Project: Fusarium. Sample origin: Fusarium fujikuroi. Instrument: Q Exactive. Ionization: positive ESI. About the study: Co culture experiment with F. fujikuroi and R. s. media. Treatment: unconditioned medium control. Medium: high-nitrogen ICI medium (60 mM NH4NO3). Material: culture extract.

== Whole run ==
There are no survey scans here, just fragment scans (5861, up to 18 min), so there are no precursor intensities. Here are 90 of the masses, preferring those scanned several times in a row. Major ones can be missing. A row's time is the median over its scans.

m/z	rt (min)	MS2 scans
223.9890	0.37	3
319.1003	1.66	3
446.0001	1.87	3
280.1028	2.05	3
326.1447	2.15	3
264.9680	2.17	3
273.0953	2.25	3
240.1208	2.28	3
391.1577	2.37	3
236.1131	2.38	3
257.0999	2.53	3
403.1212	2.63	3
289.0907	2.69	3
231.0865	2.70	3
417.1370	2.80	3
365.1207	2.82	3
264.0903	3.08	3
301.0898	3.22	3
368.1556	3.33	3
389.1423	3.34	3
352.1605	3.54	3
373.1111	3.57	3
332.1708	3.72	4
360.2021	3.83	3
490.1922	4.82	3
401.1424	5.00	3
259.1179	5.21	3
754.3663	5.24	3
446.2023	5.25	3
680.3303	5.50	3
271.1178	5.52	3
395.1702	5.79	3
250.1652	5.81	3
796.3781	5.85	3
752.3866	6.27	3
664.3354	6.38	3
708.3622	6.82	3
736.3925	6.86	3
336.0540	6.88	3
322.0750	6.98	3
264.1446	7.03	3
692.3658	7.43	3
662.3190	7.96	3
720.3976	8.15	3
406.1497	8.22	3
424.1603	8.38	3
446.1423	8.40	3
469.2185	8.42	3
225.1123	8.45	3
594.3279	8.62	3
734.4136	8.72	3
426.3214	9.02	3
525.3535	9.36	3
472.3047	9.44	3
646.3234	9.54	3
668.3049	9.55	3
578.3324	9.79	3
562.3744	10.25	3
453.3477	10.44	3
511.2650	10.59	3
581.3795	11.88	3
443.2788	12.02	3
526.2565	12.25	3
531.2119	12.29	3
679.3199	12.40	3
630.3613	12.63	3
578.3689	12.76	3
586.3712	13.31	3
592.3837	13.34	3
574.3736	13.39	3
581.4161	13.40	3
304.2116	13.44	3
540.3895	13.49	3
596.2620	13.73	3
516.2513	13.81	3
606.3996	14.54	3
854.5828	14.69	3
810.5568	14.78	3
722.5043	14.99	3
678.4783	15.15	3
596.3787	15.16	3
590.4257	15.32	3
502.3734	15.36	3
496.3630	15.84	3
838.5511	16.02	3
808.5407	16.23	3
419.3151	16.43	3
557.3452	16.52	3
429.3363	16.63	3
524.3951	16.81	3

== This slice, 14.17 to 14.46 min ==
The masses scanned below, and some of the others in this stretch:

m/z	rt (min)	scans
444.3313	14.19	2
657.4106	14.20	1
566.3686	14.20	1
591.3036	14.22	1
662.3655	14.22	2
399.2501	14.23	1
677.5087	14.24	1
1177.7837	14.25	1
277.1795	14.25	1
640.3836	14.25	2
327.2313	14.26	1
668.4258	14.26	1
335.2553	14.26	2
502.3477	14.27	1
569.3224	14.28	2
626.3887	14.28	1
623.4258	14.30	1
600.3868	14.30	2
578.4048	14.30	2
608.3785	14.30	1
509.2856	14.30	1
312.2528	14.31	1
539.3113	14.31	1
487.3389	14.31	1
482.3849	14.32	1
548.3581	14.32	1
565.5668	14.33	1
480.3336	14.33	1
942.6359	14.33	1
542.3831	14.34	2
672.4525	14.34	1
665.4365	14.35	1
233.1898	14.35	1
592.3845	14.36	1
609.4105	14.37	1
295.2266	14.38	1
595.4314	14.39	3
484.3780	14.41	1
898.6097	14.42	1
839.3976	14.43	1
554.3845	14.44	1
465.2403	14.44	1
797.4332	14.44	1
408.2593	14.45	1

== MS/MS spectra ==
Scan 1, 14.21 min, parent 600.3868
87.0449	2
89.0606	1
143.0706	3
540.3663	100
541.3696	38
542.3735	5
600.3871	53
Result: Ion formula probably C33H55NNaO7+. Estimated probability 0.53.
Annotated peaks:
- 540.3663 = C31H51NNaO5+ (loss of C2H4O2)
- 600.3871 = precursor

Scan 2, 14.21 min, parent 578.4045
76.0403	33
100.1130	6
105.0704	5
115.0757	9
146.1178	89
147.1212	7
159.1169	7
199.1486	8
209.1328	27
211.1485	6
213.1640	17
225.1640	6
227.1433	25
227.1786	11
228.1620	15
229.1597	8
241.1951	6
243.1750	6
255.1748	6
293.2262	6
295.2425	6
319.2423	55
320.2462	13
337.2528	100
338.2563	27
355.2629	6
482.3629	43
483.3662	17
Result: C33H56NO7+; most likely C33H55NO7 as [M+H]+. No structure assigned.

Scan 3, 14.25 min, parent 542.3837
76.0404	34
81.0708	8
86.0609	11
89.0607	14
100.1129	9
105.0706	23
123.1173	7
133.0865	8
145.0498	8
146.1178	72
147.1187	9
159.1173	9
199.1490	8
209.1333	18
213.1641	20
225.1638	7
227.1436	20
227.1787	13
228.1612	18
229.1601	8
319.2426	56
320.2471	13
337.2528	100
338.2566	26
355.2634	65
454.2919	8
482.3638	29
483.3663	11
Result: Elutes with scan 2, and the two masses fit one molecule, C33H55NO7, as [M+H]+ there and [M+H-2H2O]+ here. That would make the ion C33H52NO5+.
Annotated peaks:
- 76.0404 = C2H6NO2+
- 81.0708 = C6H9+
- 86.0609 = C4H8NO+
- 100.1129 = C6H14N+
- 105.0706 = C8H9+
- 123.1173 = C9H15+
- 145.0498 = C6H9O4+
- 146.1178 = C7H16NO2+
- 159.1173 = C12H15+
- 199.1490 = C15H19+
- 209.1333 = C16H17+
- 213.1641 = C16H21+
- 225.1638 = C17H21+
- 227.1436 = C16H19O+
- 229.1601 = C16H21O+
- 319.2426 = C24H31+
- 337.2528 = C24H33O+
- 355.2634 = C24H35O2+ (loss of C9H17NO3)
- 482.3638 = C31H48NO3+ (loss of C2H4O2)

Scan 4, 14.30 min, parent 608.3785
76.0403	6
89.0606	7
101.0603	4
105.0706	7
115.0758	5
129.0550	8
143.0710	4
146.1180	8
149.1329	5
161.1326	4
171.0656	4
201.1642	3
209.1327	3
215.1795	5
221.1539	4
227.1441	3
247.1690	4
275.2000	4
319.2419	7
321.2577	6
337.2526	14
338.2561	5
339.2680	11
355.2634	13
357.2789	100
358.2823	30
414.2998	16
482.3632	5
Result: C33H54NO9+; most likely C33H53NO9 as [M+H]+. No structure assigned. Estimated probability 0.93.
Annotated peaks:
- 76.0403 = C2H6NO2+
- 105.0706 = C8H9+
- 115.0758 = C6H11O2+
- 129.0550 = C6H9O3+
- 146.1180 = C7H16NO2+
- 149.1329 = C11H17+
- 161.1326 = C12H17+
- 215.1795 = C16H23+
- 221.1539 = C14H21O2+
- 247.1690 = C16H23O2+
- 275.2000 = C18H27O2+
- 319.2419 = C24H31+
- 321.2577 = C24H33+
- 337.2526 = C24H33O+
- 339.2680 = C24H35O+
- 355.2634 = C24H35O2+
- 357.2789 = C24H37O2+
- 414.2998 = C26H40NO3+ (loss of C7H14O6)
- 482.3632 = C31H48NO3+ (loss of C2H6O6)

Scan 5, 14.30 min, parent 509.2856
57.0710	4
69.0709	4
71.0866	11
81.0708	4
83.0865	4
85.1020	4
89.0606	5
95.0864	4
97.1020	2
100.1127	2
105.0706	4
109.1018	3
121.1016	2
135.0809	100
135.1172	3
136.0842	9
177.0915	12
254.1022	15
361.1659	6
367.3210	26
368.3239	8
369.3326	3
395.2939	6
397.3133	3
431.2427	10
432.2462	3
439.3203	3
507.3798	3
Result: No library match. Formula: undetermined. By mass alone: 135.0809 C9H11O+, 89.0606 C4H9O2+.

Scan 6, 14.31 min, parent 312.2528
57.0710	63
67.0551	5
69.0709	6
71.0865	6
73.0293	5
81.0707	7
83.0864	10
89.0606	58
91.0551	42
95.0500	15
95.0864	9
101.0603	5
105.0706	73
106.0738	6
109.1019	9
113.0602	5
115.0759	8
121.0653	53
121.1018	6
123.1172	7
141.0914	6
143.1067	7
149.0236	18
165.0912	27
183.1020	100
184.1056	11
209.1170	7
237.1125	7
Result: [M+NH4]+ of C18H30O3; best candidate, uncertain: NP-40, CC(C)(C)CC(C)(C)c1ccc(OCCOCCO)cc1. Estimated probability 0.51.
Annotated peaks:
- 57.0710 = C4H9+
- 67.0551 = C5H7+
- 69.0709 = C5H9+
- 71.0865 = C5H11+
- 73.0293 = C3H5O2+
- 81.0707 = C6H9+
- 83.0864 = C6H11+
- 91.0551 = C7H7+
- 95.0500 = C6H7O+
- 95.0864 = C7H11+
- 101.0603 = C5H9O2+
- 105.0706 = C8H9+
- 109.1019 = C8H13+
- 113.0602 = C6H9O2+ (loss of C12H25NO)
- 115.0759 = C6H11O2+ (loss of C12H23NO)
- 121.0653 = C8H9O+
- 121.1018 = C9H13+ (loss of C9H21NO3)
- 123.1172 = C9H15+ (loss of C9H19NO3)
- 141.0914 = C8H13O2+ (loss of C10H21NO)
- 143.1067 = C8H15O2+ (loss of C10H19NO)
- 165.0912 = C10H13O2+
- 183.1020 = C10H15O3+ (loss of C8H19N)
Possible structures for C18H30O3 [M+NH4]+ (probability):
- NP-40, CC(C)(C)CC(C)(C)c1ccc(OCCOCCO)cc1: 0.51
- 2-[2-[2-(2,4,4-trimethylpentan-2-yl)phenoxy]ethoxy]ethanol, CC(C)(C)CC(C)(C)c1ccccc1OCCOCCO: 0.04
- none of these: 0.45

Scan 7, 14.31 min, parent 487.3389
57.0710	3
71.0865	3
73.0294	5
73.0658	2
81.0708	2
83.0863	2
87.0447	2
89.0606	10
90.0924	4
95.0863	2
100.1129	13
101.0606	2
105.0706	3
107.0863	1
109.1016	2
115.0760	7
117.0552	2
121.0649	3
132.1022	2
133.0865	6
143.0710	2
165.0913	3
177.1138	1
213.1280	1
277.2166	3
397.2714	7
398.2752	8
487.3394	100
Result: Composition C28H48NaO5+; not identified further. This ion alone may not settle the call. Estimated probability 0.97.
Annotated peaks:
- 57.0710 = C4H9+
- 71.0865 = C5H11+
- 73.0294 = C3H5O2+
- 73.0658 = C4H9O+
- 81.0708 = C6H9+
- 83.0863 = C6H11+
- 87.0447 = C4H7O2+
- 95.0863 = C7H11+
- 101.0606 = C5H9O2+
- 105.0706 = C8H9+
- 107.0863 = C8H11+
- 109.1016 = C8H13+
- 115.0760 = C6H11O2+
- 117.0552 = C5H9O3+
- 121.0649 = C8H9O+
- 165.0913 = C10H13O2+
- 213.1280 = C15H17O+
- 277.2166 = C18H29O2+
- 397.2714 = C24H38NaO3+ (loss of C4H10O2)
- 487.3394 = precursor

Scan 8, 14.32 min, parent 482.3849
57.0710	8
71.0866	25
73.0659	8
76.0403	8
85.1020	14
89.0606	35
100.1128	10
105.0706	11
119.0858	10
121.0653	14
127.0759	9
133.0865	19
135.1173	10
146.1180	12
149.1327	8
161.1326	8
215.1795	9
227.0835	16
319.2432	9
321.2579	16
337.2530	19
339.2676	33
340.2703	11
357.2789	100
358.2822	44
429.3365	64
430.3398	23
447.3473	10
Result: Composition C28H52NO5+; not identified further. Much of the strong signal is not assigned to this ion.

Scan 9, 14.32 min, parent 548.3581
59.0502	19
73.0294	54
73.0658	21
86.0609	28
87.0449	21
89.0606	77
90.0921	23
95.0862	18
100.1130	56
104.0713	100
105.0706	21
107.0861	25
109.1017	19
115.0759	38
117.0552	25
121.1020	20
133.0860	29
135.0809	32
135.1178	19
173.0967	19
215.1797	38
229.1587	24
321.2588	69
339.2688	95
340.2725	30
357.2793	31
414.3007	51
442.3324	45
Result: C31H50NO7+; most likely C31H49NO7 as [M+H]+. No structure assigned. Estimated probability 0.83.
Annotated peaks:
- 59.0502 = C3H7O+
- 73.0294 = C3H5O2+
- 73.0658 = C4H9O+
- 86.0609 = C4H8NO+
- 87.0449 = C4H7O2+
- 90.0921 = C4H12NO+
- 95.0862 = C7H11+
- 100.1130 = C6H14N+
- 104.0713 = C4H10NO2+
- 105.0706 = C8H9+
- 107.0861 = C8H11+
- 109.1017 = C8H13+
- 115.0759 = C6H11O2+
- 117.0552 = C5H9O3+
- 121.1020 = C9H13+
- 135.0809 = C9H11O+
- 135.1178 = C10H15+
- 173.0967 = C12H13O+
- 215.1797 = C16H23+
- 229.1587 = C16H21O+
- 321.2588 = C24H33+
- 339.2688 = C24H35O+
- 357.2793 = C24H37O2+ (loss of C7H13NO5)
- 414.3007 = C26H40NO3+ (loss of C5H10O4)
- 442.3324 = C28H44NO3+ (loss of C3H6O4)
Possible structures for C31H49NO7 [M+H]+ (probability):
- CC(=O)CCC(=O)OC1CCC2(C)C(CCC3C2CC(O)C2(C)C(C(C)CCC(=O)NCC(=O)O)CCC32)C1 (in silico): 0.10
- CC(=O)CCC(=O)OC1CC2C(CCC3CC(O)CCC32C)C2CCC(C(C)CCC(=O)NCC(=O)O)C12C (in silico): 0.04
- none of these: 0.86

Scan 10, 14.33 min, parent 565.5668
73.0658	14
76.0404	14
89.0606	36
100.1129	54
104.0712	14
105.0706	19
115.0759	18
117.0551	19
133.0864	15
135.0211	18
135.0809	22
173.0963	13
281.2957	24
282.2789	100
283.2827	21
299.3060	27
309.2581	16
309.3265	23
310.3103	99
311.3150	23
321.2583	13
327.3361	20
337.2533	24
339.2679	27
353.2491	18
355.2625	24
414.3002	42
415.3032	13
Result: Ion formula probably C36H73N2O2+. A better scan would help confirm this. Estimated probability 0.72.
Annotated peaks:
- 73.0658 = C4H9O+
- 76.0404 = C2H6NO2+
- 100.1129 = C6H14N+
- 104.0712 = C4H10NO2+
- 105.0706 = C8H9+
- 115.0759 = C6H11O2+
- 135.0809 = C9H11O+
- 281.2957 = C18H37N2+
- 282.2789 = C18H36NO+
- 299.3060 = C18H39N2O+
- 309.3265 = C20H41N2+
- 310.3103 = C20H40NO+
Possible structures for C36H72N2O2 [M+H]+ (probability):
- N-[2-(hexadecanoylamino)ethyl]octadecanamide, CCCCCCCCCCCCCCCCCC(=O)NCCNC(=O)CCCCCCCCCCCCCCC: 0.19
- N-[4-(hexadecanoylamino)butyl]hexadecanamide, CCCCCCCCCCCCCCCC(=O)NCCCCNC(=O)CCCCCCCCCCCCCCC: 0.06
- none of these: 0.75

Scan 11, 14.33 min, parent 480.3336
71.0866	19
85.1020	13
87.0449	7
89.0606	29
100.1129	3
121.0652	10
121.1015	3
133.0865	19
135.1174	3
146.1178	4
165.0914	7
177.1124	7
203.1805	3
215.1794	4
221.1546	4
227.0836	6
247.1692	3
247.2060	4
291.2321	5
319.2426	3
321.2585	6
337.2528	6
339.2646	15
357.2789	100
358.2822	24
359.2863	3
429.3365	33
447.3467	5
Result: Ion formula probably C27H46NO6+. A better scan would help confirm this. Estimated probability 0.50.
Annotated peaks:
- 71.0866 = C5H11+
- 85.1020 = C6H13+
- 87.0449 = C4H7O2+
- 121.0652 = C8H9O+
- 165.0914 = C10H13O2+
- 215.1794 = C16H23+
- 247.2060 = C17H27O+
- 291.2321 = C19H31O2+ (loss of C8H15NO4)
- 321.2585 = C24H33+
- 337.2528 = C24H33O+
- 357.2789 = C24H37O2+ (loss of C3H9NO4)

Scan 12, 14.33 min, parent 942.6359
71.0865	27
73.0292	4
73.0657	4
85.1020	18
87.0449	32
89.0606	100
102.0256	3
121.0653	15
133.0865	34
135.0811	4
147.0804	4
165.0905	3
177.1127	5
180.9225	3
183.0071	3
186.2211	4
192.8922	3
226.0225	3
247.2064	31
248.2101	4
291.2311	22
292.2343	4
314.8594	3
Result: [M+NH4]+ of C47H88O17; a weak lead is CCCCCCCCCc1ccc(OCCOCCOCCOCCOCCOCCOCCOCCOCCOCCOCCOCCOCCOCCOCCOCCO)cc1 or something close to it. Estimated probability 0.52.
Annotated peaks:
- 71.0865 = C5H11+
- 73.0292 = C3H5O2+
- 73.0657 = C4H9O+
- 85.1020 = C6H13+
- 87.0449 = C4H7O2+
- 89.0606 = C4H9O2+
- 121.0653 = C8H9O+
- 133.0865 = C6H13O3+
- 135.0811 = C9H11O+
- 147.0804 = C10H11O+
- 177.1127 = C8H17O4+
- 247.2064 = C17H27O+
Possible structures for C47H88O17 [M+NH4]+ (probability):
- CCCCCCCCCc1ccc(OCCOCCOCCOCCOCCOCCOCCOCCOCCOCCOCCOCCOCCOCCOCCOCCO)cc1: 0.37
- CCCCCCC(C)(C)c1ccc(OCCOCCOCCOCCOCCOCCOCCOCCOCCOCCOCCOCCOCCOCCOCCOCCO)cc1: 0.07
- CCCCCC(C)(CC)c1ccc(OCCOCCOCCOCCOCCOCCOCCOCCOCCOCCOCCOCCOCCOCCOCCOCCO)cc1: 0.06
- CCCC(C)(CC(C)C)c1ccc(OCCOCCOCCOCCOCCOCCOCCOCCOCCOCCOCCOCCOCCOCCOCCOCCO)cc1: 0.06
- none of these: 0.44

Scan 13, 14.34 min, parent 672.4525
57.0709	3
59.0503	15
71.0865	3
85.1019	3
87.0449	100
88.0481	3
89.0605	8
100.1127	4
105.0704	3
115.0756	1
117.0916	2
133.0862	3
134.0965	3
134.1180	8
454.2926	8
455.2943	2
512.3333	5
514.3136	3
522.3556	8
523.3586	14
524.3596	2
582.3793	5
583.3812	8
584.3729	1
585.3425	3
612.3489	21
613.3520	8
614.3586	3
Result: Ion formula probably C32H66NO13+. Estimated probability 0.61.
Annotated peaks:
- 59.0503 = C3H7O+
- 87.0449 = C4H7O2+
- 89.0605 = C4H9O2+
Possible structures for C32H62O13 [M+NH4]+ (probability):
- CCCCCCCCCC(=O)OCCOCCOCCOCCOCCOCCOCCOCCOCCOCCOC(C)=O: 0.46
- none of these: 0.54

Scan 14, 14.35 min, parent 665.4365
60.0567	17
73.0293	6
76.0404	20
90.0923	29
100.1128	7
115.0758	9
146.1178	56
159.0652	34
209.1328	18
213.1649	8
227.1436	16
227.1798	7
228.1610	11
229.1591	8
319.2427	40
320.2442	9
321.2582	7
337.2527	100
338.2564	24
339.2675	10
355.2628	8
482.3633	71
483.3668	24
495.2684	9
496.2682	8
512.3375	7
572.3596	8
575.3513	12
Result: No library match. Candidate ion formulas, none certain: C36H61N2O9+ 0.28. By mass alone: 146.1178 C7H16NO2+, 115.0758 C6H11O2+, 100.1128 C6H14N+, 90.0923 C4H12NO+, 73.0293 C3H5O2+.

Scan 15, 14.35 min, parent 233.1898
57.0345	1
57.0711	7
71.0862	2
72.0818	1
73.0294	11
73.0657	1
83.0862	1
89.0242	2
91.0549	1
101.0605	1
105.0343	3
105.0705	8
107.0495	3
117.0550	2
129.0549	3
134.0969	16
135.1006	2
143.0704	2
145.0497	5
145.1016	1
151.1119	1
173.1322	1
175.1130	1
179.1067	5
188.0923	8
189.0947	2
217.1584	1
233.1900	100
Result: Ion formula probably C16H25O+. The call may need more than this one scan.

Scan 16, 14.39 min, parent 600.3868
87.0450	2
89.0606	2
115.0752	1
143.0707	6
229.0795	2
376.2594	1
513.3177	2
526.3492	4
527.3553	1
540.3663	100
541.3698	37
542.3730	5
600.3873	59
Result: Elutes with scan 2, and together they fit one molecule, C33H55NO7, as [M+H]+ there and [M+Na]+ here. That would make the ion C33H55NNaO7+.
Annotated peaks:
- 540.3663 = C31H51NNaO5+ (loss of C2H4O2)
- 600.3873 = precursor

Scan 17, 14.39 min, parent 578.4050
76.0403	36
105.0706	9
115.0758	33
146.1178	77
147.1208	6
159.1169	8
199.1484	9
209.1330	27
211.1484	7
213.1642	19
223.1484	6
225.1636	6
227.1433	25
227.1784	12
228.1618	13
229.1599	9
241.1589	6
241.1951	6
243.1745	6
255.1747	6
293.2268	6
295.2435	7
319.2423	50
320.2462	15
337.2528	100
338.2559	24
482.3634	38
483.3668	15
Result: C33H56NO7+; most likely C33H55NO7 as [M+H]+. No structure assigned. Estimated probability 0.95.
Annotated peaks:
- 76.0403 = C2H6NO2+
- 105.0706 = C8H9+
- 115.0758 = C6H11O2+
- 146.1178 = C7H16NO2+
- 159.1169 = C12H15+
- 199.1484 = C15H19+
- 209.1330 = C16H17+
- 211.1484 = C16H19+
- 213.1642 = C16H21+
- 223.1484 = C17H19+
- 225.1636 = C17H21+
- 227.1433 = C16H19O+
- 229.1599 = C16H21O+
- 241.1589 = C17H21O+
- 241.1951 = C18H25+
- 243.1745 = C17H23O+
- 255.1747 = C18H23O+
- 293.2268 = C22H29+
- 295.2435 = C22H31+
- 482.3634 = C31H48NO3+

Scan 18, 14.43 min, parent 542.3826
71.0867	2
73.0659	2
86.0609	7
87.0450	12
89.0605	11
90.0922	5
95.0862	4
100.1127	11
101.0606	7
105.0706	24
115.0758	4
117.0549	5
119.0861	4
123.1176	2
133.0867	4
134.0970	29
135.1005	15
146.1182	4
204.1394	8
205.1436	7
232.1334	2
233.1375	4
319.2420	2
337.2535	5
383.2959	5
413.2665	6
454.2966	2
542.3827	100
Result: This mass peaks at the same time as that of scan 2, and together they fit one molecule, C33H55NO7, as [M+H]+ there and [M+H-2H2O]+ here. From this scan alone: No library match. Formula: undetermined. By mass alone: 146.1182 C7H16NO2+, 134.0970 C9H12N+, 133.0867 C6H13O3+, 123.1176 C9H15+, 119.0861 C9H11+, 117.0549 C5H9O3+, 115.0758 C6H11O2+, 105.0706 C8H9+, 101.0606 C5H9O2+, 100.1127 C6H14N+, 95.0862 C7H11+, 90.0922 C4H12NO+, 89.0605 C4H9O2+, 87.0450 C4H7O2+, 86.0609 C4H8NO+. Often a marker: 89.0605 (polyethylene glycol unit); isomers are possible.

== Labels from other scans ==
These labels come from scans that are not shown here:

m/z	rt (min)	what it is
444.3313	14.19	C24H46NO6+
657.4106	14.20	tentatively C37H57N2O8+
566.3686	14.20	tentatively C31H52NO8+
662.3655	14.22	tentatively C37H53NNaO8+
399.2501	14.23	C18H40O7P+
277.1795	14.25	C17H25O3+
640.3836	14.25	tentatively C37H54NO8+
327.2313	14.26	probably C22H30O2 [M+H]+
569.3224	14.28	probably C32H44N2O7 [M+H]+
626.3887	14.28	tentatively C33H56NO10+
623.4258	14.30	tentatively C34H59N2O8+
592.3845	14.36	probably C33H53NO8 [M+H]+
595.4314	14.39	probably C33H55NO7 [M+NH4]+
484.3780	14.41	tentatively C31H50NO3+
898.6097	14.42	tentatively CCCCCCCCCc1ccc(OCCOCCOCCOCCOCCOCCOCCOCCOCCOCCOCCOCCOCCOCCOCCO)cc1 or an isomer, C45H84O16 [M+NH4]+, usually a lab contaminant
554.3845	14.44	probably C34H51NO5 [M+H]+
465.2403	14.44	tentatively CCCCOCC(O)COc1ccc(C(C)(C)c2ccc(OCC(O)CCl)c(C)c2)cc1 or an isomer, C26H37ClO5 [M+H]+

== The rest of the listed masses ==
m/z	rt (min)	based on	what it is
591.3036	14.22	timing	probably [M+Na]+ of the molecule that gives 569.3224 (C32H44N2O7)
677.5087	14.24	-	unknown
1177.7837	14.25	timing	probably [2M+Na]+ of the molecule that gives 578.4048 (C33H55NO7)
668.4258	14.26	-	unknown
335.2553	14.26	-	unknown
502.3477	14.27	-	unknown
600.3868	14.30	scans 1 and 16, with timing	probably [M+Na]+ of the molecule that gives 578.4048 (C33H55NO7)
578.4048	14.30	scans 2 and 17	probably C33H55NO7 [M+H]+
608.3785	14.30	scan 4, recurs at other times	probably C33H53NO9 [M+H]+ (perhaps background, or a peak's tail)
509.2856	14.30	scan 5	unknown
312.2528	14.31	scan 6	tentatively NP-40, C18H30O3 [M+NH4]+, usually a lab contaminant
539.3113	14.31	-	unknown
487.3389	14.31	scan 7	probably C28H48NaO5+
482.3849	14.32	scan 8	probably C28H52NO5+ (the spectrum may be mixed)
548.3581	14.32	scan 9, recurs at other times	probably C31H49NO7 [M+H]+ (perhaps background, or a peak's tail)
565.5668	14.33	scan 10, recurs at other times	tentatively C36H73N2O2+ (perhaps background, or a peak's tail)
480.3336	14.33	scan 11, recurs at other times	tentatively C27H46NO6+ (perhaps background, or a peak's tail)
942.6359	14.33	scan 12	tentatively CCCCCCCCCc1ccc(OCCOCCOCCOCCOCCOCCOCCOCCOCCOCCOCCOCCOCCOCCOCCOCCO)cc1 or an isomer, C47H88O17 [M+NH4]+, usually a lab contaminant
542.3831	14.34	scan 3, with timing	probably [M+H-2H2O]+ of the molecule that gives 578.4048 (C33H55NO7)
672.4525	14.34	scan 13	tentatively C32H66NO13+
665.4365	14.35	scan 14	unknown
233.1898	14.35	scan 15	tentatively C16H25O+
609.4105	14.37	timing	probably [M+NH4]+ of the molecule that gives 592.3845 (C33H53NO8)
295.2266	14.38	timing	probably [M+H]+ of the molecule that gives 312.2528 (tentatively NP-40), usually a lab contaminant
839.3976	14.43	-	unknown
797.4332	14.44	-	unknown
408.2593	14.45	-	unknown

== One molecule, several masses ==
- At 14.28 min, 2 masses probably come from one molecule, C32H44N2O7: 569.3224 [M+H]+ and 591.3036 [M+Na]+.
- At 14.30 min, 4 masses probably come from one molecule, C33H55NO7: 578.4048 [M+H]+, 600.3868 [M+Na]+, 542.3831 [M+H-2H2O]+ and 1177.7837 [2M+Na]+.
- At 14.31 min, 2 masses probably come from one molecule, tentatively NP-40 (C18H30O3), usually a lab contaminant: 312.2528 [M+NH4]+ and 295.2266 [M+H]+.
- At 14.36 min, 2 masses probably come from one molecule, C33H53NO8: 592.3845 [M+H]+ and 609.4105 [M+NH4]+.